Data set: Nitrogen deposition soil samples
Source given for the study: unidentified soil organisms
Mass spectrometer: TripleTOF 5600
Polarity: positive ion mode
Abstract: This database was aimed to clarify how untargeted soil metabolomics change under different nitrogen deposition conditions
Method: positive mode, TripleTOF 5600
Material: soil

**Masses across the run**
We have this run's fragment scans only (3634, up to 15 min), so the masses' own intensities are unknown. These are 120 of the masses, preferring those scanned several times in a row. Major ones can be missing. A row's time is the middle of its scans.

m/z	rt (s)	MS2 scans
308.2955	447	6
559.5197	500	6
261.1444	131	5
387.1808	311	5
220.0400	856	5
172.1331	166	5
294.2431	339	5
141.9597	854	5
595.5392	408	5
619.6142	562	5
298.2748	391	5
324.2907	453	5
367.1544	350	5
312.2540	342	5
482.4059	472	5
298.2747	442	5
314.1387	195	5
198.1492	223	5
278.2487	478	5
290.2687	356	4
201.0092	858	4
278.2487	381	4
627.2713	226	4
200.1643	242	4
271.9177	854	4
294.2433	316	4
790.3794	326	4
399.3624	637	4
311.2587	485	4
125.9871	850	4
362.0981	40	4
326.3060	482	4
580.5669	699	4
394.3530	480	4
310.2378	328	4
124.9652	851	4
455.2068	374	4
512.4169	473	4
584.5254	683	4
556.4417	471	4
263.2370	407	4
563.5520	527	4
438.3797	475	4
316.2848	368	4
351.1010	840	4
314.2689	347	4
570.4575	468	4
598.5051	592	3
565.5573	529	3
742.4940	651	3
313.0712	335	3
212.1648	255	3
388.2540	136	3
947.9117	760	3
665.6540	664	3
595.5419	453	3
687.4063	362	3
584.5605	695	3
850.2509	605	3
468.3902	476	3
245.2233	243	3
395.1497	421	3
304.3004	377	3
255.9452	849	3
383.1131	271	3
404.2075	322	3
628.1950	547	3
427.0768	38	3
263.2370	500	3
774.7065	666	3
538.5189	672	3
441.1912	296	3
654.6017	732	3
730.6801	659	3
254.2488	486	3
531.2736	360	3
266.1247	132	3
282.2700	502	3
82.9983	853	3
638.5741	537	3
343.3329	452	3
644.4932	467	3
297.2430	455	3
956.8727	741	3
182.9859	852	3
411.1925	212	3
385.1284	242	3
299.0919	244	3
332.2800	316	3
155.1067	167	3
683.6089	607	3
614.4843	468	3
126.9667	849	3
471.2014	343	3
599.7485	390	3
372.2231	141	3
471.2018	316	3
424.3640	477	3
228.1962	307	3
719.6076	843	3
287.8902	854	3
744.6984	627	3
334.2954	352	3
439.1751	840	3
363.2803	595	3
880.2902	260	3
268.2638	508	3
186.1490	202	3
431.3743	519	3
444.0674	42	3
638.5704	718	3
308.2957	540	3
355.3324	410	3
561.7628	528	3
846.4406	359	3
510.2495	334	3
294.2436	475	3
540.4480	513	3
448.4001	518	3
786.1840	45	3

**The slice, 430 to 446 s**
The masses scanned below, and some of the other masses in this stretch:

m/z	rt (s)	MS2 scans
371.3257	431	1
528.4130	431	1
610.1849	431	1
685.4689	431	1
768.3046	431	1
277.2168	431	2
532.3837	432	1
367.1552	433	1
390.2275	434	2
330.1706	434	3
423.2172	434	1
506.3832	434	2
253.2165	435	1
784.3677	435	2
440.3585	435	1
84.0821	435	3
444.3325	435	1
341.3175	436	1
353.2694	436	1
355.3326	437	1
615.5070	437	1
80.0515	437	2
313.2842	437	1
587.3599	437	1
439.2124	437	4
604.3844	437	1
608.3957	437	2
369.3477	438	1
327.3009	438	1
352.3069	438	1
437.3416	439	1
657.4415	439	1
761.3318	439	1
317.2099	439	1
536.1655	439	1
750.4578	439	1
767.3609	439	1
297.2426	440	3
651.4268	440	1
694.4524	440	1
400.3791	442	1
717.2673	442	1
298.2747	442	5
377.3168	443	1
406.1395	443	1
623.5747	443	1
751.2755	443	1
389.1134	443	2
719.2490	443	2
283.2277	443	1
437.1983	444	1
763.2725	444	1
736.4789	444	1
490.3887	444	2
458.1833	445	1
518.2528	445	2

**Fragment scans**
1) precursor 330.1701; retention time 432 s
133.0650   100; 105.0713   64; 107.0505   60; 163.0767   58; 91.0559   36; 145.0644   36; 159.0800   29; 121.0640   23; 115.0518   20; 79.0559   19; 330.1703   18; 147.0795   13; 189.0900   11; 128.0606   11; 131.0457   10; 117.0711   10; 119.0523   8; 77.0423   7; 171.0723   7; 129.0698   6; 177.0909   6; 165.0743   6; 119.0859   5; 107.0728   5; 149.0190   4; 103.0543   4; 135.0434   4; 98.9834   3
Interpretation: Tentative: 2,2`-{Methylenebis[(4,1-phenylene)oxymethylene]}bis(oxirane) (C19H20O4, [M+NH4]+), c1cc(OCC2CO2)ccc1Cc1ccc(OCC2CO2)cc1, or a close isomer.
Assigned peaks:
  330.1703: C19H24NO4+ (precursor)
  189.0900: C12H13O2+ (loss of C7H11NO2)
  163.0767: C10H11O2+ (loss of C9H13NO2)
  159.0800: C11H11O+ (loss of C8H13NO3)
  147.0795: C10H11O+ (loss of C9H13NO3)
  145.0644: C10H9O+ (loss of C9H15NO3)
  133.0650: C9H9O+ (loss of C10H15NO3)
  129.0698: C10H9+
  121.0640: C8H9O+
  119.0859: C9H11+
  117.0711: C9H9+
  107.0505: C7H7O+
  103.0543: C8H7+
  91.0559: C7H7+
  79.0559: C6H7+

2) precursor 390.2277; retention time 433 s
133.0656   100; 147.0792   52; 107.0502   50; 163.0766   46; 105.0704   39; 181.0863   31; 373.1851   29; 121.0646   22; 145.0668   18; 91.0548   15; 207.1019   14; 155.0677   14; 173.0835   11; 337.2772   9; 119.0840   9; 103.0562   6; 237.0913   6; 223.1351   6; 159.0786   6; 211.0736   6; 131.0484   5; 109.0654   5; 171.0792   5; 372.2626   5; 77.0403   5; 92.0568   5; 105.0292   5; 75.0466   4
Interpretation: Composition C22H32NO5+; not identified further.
Assigned peaks:
  223.1351: C13H19O3+ (loss of C9H13NO2)
  207.1019: C12H15O3+ (loss of C10H17NO2)
  181.0863: C10H13O3+
  171.0792: C12H11O+
  163.0766: C10H11O2+
  147.0792: C10H11O+
  133.0656: C9H9O+
  131.0484: C9H7O+
  121.0646: C8H9O+
  109.0654: C7H9O+
  107.0502: C7H7O+
  105.0704: C8H9+
  91.0548: C7H7+
  77.0403: C6H5+

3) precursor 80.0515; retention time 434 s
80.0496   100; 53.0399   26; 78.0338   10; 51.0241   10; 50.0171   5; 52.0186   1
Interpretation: Composition C5H6N+; not identified further. Likely class: Pyridines and derivatives.
Assigned peaks:
  80.0496: C5H6N+ (precursor)
  53.0399: C4H5+ (loss of HCN)
  51.0241: C4H3+ (loss of CH3N)

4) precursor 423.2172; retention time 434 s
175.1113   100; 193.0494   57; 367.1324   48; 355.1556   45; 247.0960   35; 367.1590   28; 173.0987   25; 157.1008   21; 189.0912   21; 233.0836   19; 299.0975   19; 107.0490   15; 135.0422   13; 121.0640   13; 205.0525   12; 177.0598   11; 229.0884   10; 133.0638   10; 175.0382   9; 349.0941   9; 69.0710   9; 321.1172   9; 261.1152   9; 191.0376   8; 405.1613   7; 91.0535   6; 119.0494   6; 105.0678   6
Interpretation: Precursor loses C5H8 to 355.1556. Small ions: 69.0710 C5H9+.

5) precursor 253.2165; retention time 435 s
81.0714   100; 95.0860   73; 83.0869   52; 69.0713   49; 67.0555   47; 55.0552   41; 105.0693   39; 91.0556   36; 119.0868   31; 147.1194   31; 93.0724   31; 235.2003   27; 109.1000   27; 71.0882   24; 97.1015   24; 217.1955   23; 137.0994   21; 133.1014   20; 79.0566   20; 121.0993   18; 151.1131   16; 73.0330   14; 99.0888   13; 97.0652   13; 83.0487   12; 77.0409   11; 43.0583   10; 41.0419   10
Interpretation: Tentatively the lipid FA 16:1;O (C16H30O3, [M+H-H2O]+).
Assigned peaks:
  217.1955: C16H25+ (loss of 2 H2O)
  151.1131: C10H15O+ (loss of C6H14O)
  133.1014: C10H13+
  119.0868: C9H11+
  109.1000: C8H13+ (loss of C8H16O2)
  105.0693: C8H9+
  97.1015: C7H13+ (loss of C9H16O2)
  97.0652: C6H9O+ (loss of C10H20O)
  95.0860: C7H11+ (loss of C9H18O2)
  91.0556: C7H7+
  83.0869: C6H11+ (loss of C10H18O2)
  83.0487: C5H7O+ (loss of C11H22O)
  81.0714: C6H9+ (loss of C10H20O2)
  69.0713: C5H9+ (loss of C11H20O2)
  67.0555: C5H7+ (loss of C11H22O2)
  55.0552: C4H7+ (loss of C12H22O2)

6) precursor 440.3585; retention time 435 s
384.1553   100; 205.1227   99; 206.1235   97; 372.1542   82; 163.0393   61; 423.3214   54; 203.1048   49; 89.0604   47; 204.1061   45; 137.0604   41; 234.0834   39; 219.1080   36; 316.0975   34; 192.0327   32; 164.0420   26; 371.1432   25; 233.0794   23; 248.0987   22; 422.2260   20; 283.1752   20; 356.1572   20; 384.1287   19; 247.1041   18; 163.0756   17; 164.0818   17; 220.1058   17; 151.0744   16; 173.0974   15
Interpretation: Composition C22H50NO7+; not identified further. This scan alone may not settle the call.

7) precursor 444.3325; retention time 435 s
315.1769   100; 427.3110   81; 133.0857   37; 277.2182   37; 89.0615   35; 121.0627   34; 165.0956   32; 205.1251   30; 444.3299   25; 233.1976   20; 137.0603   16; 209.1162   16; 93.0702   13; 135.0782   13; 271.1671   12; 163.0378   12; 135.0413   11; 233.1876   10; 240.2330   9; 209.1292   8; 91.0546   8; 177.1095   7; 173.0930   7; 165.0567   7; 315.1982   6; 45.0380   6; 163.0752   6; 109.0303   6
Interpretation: Ion formula probably C24H46NO6+. Some main peaks are unassigned, so the spectrum may be mixed.

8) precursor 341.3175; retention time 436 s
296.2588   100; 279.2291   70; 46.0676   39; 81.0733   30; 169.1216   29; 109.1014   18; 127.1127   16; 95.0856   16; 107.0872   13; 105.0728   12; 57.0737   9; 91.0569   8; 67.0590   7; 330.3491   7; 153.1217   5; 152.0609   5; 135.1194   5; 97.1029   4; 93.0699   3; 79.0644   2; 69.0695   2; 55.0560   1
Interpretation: Ion formula probably C20H41N2O2+. This ion alone may not settle the call.
Assigned peaks:
  296.2588: C18H34NO2+ (loss of C2H7N)
  169.1216: C10H17O2+ (loss of C10H24N2)
  127.1127: C8H15O+
  109.1014: C8H13+
  107.0872: C8H11+
  95.0856: C7H11+

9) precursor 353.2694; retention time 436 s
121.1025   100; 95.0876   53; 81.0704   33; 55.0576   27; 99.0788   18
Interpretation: C21H37O4+; most likely C21H36O4 as [M+H]+. No structure assigned.
Assigned peaks:
  121.1025: C9H13+
  81.0704: C6H9+

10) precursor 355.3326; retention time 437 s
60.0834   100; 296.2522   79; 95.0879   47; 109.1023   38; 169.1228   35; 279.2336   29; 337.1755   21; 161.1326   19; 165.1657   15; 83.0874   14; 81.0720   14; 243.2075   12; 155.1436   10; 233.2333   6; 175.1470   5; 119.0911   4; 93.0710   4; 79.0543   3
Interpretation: Small ions: 165.1657 C12H21+, 109.1023 C8H13+.

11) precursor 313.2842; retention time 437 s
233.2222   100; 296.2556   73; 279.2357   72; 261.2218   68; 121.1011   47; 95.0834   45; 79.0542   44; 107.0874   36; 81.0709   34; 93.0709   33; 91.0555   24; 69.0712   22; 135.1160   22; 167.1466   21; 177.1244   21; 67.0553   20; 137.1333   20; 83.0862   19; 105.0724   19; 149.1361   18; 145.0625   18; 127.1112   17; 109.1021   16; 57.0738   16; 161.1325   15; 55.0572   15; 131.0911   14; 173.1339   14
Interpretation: Ion formula probably C18H37N2O2+. This ion alone may not settle the call.
Assigned peaks:
  233.2222: C12H29N2O2+ (loss of C6H8)
  161.1325: C12H17+
  137.1333: C10H17+ (loss of C8H20N2O2)
  135.1160: C10H15+
  127.1112: C8H15O+ (loss of C10H22N2O)
  121.1011: C9H13+
  109.1021: C8H13+
  93.0709: C7H9+
  91.0555: C7H7+
  83.0862: C6H11+
  81.0709: C6H9+
  79.0542: C6H7+
  69.0712: C5H9+
  67.0553: C5H7+

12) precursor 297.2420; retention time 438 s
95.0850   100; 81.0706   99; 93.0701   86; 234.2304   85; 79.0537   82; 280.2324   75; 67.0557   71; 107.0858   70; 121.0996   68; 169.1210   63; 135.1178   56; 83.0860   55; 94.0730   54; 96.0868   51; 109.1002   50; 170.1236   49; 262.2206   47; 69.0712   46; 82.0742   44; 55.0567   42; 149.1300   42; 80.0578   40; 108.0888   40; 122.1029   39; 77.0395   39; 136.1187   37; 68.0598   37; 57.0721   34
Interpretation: Composition C18H33O3+; not identified further. Some main peaks are unassigned, so the spectrum may be mixed.

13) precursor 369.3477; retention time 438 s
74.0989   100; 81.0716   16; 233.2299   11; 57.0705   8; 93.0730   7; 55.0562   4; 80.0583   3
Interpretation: Small ions: 81.0716 C6H9+, 57.0705 C4H9+.

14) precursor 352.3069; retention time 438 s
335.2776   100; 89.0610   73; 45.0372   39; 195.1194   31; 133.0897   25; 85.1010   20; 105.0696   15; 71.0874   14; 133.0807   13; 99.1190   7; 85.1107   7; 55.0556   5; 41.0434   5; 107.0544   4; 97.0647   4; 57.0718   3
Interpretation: Tentatively 2-[2-[2-(2-decoxyethoxy)ethoxy]ethoxy]ethanol, CCCCCCCCCCOCCOCCOCCOCCO or a related isomer (C18H38O5, [M+NH4]+). Likely class: Organooxygen compounds.
Assigned peaks:
  335.2776: C18H39O5+ (loss of NH3)
  105.0696: C8H9+
  85.1010: C6H13+
  55.0556: C4H7+

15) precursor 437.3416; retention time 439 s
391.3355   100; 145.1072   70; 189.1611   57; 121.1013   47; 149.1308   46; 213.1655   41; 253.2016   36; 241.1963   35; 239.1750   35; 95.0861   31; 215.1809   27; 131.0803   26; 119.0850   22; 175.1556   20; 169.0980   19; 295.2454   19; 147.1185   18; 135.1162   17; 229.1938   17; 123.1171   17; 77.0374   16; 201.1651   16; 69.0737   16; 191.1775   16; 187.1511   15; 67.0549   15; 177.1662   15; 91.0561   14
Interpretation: Precursor loses CH2O2 to 391.3355. Small ions: 131.0803 C5H11N2O2+, 123.1171 C9H15+, 95.0861 C7H11+, 67.0549 C5H7+.

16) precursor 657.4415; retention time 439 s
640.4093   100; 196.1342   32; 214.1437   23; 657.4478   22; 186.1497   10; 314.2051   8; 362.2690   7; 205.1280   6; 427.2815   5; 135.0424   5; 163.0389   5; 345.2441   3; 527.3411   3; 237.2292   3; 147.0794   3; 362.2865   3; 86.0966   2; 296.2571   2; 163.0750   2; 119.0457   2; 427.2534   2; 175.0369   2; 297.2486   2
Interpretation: [M+NH4]+ of C33H57N3O9; best candidate, uncertain: Enniatin B, CC(C)C1OC(=O)C(C(C)C)N(C)C(=O)C(C(C)C)OC(=O)C(C(C)C)N(C)C(=O)C(C(C)C)OC(=O)C(C(C)C)N(C)C1=O.

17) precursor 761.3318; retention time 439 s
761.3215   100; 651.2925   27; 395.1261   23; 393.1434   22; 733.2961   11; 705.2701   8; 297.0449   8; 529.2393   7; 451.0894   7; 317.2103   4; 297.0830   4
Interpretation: Precursor loses C2H4 to 733.2961, C4H8 to 705.2701.

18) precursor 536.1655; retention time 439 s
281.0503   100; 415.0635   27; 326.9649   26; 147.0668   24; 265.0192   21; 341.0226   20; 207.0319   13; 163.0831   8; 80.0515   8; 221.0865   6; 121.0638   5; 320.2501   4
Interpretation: Likely siloxane background ion.

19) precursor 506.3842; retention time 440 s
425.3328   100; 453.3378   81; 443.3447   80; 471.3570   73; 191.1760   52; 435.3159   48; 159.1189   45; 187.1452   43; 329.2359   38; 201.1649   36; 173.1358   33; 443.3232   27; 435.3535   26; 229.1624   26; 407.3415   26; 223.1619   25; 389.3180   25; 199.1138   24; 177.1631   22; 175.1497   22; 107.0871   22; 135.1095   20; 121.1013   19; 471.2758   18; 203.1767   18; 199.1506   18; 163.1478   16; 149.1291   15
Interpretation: Ion formula probably C30H52NO5+.
Assigned peaks:
  453.3378: C30H45O3+ (loss of 2 H2O + NH3)
  389.3180: C29H41+
  201.1649: C15H21+
  199.1138: C14H15O+
  177.1631: C13H21+
  175.1497: C13H19+
  163.1478: C12H19+
  121.1013: C9H13+
  107.0871: C8H11+

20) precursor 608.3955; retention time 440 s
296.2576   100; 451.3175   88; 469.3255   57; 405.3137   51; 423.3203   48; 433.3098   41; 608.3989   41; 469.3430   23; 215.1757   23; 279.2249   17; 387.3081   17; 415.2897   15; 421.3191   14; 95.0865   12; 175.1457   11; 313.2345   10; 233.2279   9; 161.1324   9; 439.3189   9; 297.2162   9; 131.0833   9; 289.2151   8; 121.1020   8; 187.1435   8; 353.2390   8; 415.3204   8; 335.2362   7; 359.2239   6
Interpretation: Composition C37H54NO6+; not identified further. This scan alone may not settle the call.
Assigned peaks:
  608.3989: C37H54NO6+ (precursor)
  469.3430: C34H45O+ (loss of C3H9NO5)
  451.3175: C30H43O3+ (loss of C7H11NO3)
  439.3189: C29H43O3+ (loss of C8H11NO3)
  433.3098: C30H41O2+ (loss of C7H13NO4)
  415.3204: C27H43O3+ (loss of C10H11NO3)
  405.3137: C29H41O+
  359.2239: C22H31O4+
  335.2362: C24H31O+
  296.2576: C18H34NO2+
  289.2151: C19H29O2+
  233.2279: C17H29+
  161.1324: C12H17+
  121.1020: C9H13+
  95.0865: C7H11+

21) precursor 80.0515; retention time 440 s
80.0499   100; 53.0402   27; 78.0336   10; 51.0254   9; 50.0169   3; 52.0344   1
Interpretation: Composition C5H6N+; not identified further. Likely class: Pyridines and derivatives.
Assigned peaks:
  80.0499: C5H6N+ (precursor)
  53.0402: C4H5+ (loss of HCN)

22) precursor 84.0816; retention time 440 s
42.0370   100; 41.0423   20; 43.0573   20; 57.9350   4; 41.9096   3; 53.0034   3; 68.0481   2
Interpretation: Composition C5H10N+; not identified further. This scan alone may not settle the call. Some main peaks are unassigned, so the spectrum may be mixed.

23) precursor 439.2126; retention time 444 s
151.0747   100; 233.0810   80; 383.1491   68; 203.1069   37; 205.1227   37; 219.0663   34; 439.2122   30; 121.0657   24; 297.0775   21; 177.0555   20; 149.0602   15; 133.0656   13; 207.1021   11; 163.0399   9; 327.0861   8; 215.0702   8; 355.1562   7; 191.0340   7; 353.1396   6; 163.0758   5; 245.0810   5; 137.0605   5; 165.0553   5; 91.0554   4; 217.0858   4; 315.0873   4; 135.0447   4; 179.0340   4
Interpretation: C26H31O6+; most likely C26H30O6 as [M+H]+. No structure assigned.
Assigned peaks:
  439.2122: C26H31O6+ (precursor)
  383.1491: C22H23O6+ (loss of C4H8)
  355.1562: C21H23O5+ (loss of C5H8O)
  353.1396: C21H21O5+ (loss of C5H10O)
  327.0861: C18H15O6+ (loss of C8H16)
  315.0873: C17H15O6+ (loss of C9H16)
  297.0775: C17H13O5+ (loss of C9H18O)
  245.0810: C14H13O4+ (loss of C12H18O2)
  233.0810: C13H13O4+
  219.0663: C12H11O4+
  217.0858: C13H13O3+
  215.0702: C13H11O3+
  207.1021: C12H15O3+
  205.1227: C13H17O2+
  203.1069: C13H15O2+
  191.0340: C10H7O4+
  177.0555: C10H9O3+
  165.0553: C9H9O3+
  163.0758: C10H11O2+
  163.0399: C9H7O3+
  151.0747: C9H11O2+
  149.0602: C9H9O2+
  137.0605: C8H9O2+
  133.0656: C9H9O+
  121.0657: C8H9O+
  91.0554: C7H7+

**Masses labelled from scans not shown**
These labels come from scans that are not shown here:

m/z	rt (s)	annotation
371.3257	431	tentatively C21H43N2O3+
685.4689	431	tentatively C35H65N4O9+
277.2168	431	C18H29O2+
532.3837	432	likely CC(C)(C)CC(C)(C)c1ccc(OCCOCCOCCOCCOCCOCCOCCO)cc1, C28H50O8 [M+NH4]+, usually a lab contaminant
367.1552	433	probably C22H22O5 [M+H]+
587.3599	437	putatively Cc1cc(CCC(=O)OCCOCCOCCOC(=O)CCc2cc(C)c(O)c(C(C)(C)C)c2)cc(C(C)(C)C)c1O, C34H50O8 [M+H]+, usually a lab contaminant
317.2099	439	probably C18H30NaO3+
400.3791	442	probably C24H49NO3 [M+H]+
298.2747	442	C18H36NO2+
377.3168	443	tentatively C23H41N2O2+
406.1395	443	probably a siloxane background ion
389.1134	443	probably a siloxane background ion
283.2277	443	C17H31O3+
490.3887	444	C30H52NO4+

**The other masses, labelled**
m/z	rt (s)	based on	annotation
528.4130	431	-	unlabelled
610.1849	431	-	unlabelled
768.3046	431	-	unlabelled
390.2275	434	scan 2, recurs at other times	C22H32NO5+ (perhaps background, or a peak's tail)
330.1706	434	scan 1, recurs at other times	tentatively 2,2`-{Methylenebis[(4,1-phenylene)oxymethylene]}bis(oxirane) or an isomer, C19H20O4 [M+NH4]+, usually a lab contaminant (perhaps background, or a peak's tail)
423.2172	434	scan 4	unlabelled
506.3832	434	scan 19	tentatively C30H52NO5+
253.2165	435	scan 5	tentatively FA 16:1;O, C16H30O3 [M+H-H2O]+
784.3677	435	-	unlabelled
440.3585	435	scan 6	probably C22H50NO7+
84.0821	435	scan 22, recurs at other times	probably C5H10N+ (the spectrum may be mixed) (perhaps background, or a peak's tail)
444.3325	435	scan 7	tentatively C24H46NO6+ (the spectrum may be mixed)
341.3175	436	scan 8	tentatively C20H41N2O2+
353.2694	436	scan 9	probably C21H36O4 [M+H]+
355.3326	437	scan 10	unlabelled
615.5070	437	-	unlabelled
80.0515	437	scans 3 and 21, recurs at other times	C5H6N+ (perhaps background, or a peak's tail)
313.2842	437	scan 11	tentatively C18H37N2O2+
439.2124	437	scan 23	probably C26H30O6 [M+H]+
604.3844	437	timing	probably [M+NH4]+ of the molecule that gives 587.3599 (C34H50O8), usually a lab contaminant
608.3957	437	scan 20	probably C37H54NO6+
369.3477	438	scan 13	unlabelled
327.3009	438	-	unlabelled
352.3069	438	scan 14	tentatively 2-[2-[2-(2-decoxyethoxy)ethoxy]ethoxy]ethanol or an isomer, C18H38O5 [M+NH4]+, usually a lab contaminant
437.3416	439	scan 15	unlabelled
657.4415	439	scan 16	tentatively Enniatin B, C33H57N3O9 [M+NH4]+
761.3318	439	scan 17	unlabelled
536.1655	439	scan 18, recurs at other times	probably a siloxane background ion (perhaps background, or a peak's tail)
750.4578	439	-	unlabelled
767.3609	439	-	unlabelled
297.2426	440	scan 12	probably C18H33O3+ (the spectrum may be mixed)
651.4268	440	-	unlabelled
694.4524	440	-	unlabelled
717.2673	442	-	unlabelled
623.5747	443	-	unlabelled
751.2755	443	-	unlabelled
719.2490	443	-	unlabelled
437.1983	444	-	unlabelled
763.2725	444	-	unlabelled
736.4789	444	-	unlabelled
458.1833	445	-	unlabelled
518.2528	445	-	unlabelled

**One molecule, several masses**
- At 437 s, 2 masses probably come from one molecule, putatively Cc1cc(CCC(=O)OCCOCCOCCOC(=O)CCc2cc(C)c(O)c(C(C)(C)C)c2)cc(C(C)(C)C)c1O (C34H50O8), usually a lab contaminant: 587.3599 [M+H]+ and 604.3844 [M+NH4]+.